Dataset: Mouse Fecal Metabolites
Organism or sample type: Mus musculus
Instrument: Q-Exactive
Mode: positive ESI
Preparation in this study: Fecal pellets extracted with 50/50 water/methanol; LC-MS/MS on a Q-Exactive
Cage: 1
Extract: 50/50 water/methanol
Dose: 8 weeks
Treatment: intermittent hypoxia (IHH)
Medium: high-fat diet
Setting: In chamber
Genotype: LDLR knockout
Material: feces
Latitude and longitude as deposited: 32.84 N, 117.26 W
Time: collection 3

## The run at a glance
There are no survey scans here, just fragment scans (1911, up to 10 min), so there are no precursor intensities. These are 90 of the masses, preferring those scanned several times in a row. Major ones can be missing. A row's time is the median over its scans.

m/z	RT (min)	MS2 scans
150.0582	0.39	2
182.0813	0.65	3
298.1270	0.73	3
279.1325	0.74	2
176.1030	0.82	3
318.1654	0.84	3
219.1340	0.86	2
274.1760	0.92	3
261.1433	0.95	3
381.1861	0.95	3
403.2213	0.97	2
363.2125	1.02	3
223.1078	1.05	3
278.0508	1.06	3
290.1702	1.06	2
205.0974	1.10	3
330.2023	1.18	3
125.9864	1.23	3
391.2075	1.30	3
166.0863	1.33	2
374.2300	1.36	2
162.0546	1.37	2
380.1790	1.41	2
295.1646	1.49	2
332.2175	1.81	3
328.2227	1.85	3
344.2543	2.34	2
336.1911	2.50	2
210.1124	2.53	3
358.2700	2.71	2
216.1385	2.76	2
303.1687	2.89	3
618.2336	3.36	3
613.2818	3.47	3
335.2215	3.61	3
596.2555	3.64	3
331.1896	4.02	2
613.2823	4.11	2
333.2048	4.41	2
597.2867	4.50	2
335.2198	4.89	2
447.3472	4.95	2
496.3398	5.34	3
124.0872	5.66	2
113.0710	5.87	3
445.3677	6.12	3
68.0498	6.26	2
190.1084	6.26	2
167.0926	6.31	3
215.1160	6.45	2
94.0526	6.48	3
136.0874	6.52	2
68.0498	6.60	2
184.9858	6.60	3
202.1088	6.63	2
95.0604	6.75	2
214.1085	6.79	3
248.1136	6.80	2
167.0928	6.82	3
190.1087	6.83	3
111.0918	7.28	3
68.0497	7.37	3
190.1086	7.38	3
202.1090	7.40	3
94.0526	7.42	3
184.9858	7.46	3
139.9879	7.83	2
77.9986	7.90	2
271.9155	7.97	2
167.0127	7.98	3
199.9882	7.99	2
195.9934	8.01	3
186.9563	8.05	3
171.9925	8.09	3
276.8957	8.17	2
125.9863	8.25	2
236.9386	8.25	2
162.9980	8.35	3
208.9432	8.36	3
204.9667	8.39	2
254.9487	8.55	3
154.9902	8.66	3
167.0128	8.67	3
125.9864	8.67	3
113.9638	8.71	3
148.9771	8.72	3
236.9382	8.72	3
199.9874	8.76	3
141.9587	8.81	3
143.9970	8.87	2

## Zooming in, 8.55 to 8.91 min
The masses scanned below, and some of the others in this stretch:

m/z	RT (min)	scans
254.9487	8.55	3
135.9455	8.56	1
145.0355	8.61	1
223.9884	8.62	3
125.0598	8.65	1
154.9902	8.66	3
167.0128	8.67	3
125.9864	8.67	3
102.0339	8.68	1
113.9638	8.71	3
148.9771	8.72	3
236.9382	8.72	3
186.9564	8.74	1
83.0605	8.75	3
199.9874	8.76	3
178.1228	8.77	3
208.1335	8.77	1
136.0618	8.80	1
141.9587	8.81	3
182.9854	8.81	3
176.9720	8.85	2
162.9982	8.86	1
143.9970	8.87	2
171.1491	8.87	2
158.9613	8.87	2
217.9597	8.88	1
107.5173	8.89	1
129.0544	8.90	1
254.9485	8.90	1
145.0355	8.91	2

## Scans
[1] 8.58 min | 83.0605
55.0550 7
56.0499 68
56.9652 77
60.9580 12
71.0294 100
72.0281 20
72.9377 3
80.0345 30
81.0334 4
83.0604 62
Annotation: Ion formula probably C4H7N2+. This ion alone may not settle the call. Some main peaks are unassigned, so the spectrum may be mixed.

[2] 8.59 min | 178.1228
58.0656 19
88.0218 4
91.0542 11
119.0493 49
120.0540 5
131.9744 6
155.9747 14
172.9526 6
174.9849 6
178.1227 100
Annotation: Ion formula C11H16NO+; adduct and structure open. This scan alone may not settle the call.
Chance of each structure for C11H16NO [M]+: (2-formylphenyl)methyl-trimethylazanium, C[N+](C)(C)Cc1ccccc1C=O: 9% | (3-formylphenyl)methyl-trimethylazanium, C[N+](C)(C)Cc1cccc(C=O)c1: 8% | trimethyl(phenacyl)azanium, C[N+](C)(C)CC(=O)c1ccccc1: 6% | none of these: 77%
Annotated peaks: m/z 58.0656 C3H8N+ | m/z 91.0542 C7H7+ (C4H9NO lost) | m/z 119.0493 C8H7O+ (C3H9N lost) | m/z 178.1227 C11H16NO+ precursor

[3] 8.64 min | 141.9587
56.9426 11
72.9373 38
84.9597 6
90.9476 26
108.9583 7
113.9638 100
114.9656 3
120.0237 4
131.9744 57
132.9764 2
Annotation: Likely inorganic or metal-containing ion.

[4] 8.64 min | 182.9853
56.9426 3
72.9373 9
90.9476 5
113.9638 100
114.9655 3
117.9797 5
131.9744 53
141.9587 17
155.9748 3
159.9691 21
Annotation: Likely inorganic or metal-containing ion.

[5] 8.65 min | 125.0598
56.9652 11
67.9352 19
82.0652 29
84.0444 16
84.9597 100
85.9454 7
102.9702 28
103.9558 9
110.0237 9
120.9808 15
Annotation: Ion formula probably C7H9O2+. Possibly formed in the source. Some main peaks are unassigned, so the spectrum may be mixed.

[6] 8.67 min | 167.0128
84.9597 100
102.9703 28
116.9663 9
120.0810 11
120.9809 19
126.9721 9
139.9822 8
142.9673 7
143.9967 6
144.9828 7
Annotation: Reads as calcium adduct ion (CaC5H7N2O2+).

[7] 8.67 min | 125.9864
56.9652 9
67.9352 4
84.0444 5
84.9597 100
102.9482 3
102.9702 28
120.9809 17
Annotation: Reads as calcium adduct ion (CaC3H4NO2+).

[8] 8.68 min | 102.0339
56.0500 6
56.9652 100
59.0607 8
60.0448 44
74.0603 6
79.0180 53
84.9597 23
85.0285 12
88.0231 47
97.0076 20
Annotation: Not annotated.

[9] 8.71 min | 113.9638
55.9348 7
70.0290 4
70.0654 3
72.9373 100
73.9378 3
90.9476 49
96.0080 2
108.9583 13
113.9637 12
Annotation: Reads as iron adduct ion (FeC2H4NO+).

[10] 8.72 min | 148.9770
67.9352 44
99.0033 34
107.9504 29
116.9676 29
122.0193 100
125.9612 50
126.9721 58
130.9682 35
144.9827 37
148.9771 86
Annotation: Likely inorganic or metal-containing ion.

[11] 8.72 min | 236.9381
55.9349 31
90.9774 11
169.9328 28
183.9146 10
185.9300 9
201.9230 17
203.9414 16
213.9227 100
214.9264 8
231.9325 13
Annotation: Likely inorganic or metal-containing ion.

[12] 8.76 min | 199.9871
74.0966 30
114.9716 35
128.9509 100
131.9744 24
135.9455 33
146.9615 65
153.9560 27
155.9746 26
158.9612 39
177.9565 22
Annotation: Likely inorganic or metal-containing ion.

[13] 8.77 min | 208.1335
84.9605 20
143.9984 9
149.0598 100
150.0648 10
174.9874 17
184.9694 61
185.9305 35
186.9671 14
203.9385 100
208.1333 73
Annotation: Ion formula probably C12H18NO2+. Some main peaks are unassigned, so the spectrum may be mixed.

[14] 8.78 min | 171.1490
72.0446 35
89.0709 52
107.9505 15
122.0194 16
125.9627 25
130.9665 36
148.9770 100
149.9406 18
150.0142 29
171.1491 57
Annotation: Ion formula probably C9H19N2O+. Some main peaks are unassigned, so the spectrum may be mixed.

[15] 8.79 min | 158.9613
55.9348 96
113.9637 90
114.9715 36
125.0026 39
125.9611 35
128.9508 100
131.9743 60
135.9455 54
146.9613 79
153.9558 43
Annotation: Likely inorganic or metal-containing ion.

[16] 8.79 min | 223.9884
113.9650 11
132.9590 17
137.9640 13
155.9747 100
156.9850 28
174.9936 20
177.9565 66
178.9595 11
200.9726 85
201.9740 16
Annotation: Likely inorganic or metal-containing ion.

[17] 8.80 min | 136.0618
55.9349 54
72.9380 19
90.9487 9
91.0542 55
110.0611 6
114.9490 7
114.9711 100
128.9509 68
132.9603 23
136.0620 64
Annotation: Ion formula probably C5H6N5+. This spectrum alone may not be enough to confirm it. Some main peaks are unassigned, so the spectrum may be mixed.

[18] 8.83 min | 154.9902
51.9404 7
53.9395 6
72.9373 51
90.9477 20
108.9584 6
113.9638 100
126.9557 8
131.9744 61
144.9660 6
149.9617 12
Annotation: Likely inorganic or metal-containing ion.

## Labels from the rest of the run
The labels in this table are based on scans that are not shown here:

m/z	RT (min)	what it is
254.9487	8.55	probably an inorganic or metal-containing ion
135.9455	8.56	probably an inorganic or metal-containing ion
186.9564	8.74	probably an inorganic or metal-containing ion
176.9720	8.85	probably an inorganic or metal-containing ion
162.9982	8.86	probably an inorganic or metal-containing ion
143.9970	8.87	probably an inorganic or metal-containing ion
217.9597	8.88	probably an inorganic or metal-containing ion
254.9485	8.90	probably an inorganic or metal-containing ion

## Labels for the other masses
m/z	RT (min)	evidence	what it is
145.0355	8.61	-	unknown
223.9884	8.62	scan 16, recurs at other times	probably an inorganic or metal-containing ion (perhaps background, or a peak's tail)
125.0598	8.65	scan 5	tentatively C7H9O2+ (the spectrum may be mixed)
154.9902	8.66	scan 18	probably an inorganic or metal-containing ion
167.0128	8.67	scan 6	probably a calcium adduct ion
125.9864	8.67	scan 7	probably a calcium adduct ion
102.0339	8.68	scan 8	unknown
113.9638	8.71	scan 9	probably an iron adduct ion
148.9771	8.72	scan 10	probably an inorganic or metal-containing ion
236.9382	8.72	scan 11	probably an inorganic or metal-containing ion
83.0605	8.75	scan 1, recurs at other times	tentatively C4H7N2+ (the spectrum may be mixed) (perhaps background, or a peak's tail)
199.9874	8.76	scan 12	probably an inorganic or metal-containing ion
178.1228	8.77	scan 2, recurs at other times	probably C11H16NO+ (perhaps background, or a peak's tail)
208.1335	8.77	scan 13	tentatively C12H18NO2+ (the spectrum may be mixed)
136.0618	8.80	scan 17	tentatively C5H6N5+ (the spectrum may be mixed)
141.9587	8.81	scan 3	probably an inorganic or metal-containing ion
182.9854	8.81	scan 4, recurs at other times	probably an inorganic or metal-containing ion (perhaps background, or a peak's tail)
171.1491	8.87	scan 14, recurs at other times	tentatively C9H19N2O+ (the spectrum may be mixed) (perhaps background, or a peak's tail)
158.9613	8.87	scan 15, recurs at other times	probably an inorganic or metal-containing ion (perhaps background, or a peak's tail)
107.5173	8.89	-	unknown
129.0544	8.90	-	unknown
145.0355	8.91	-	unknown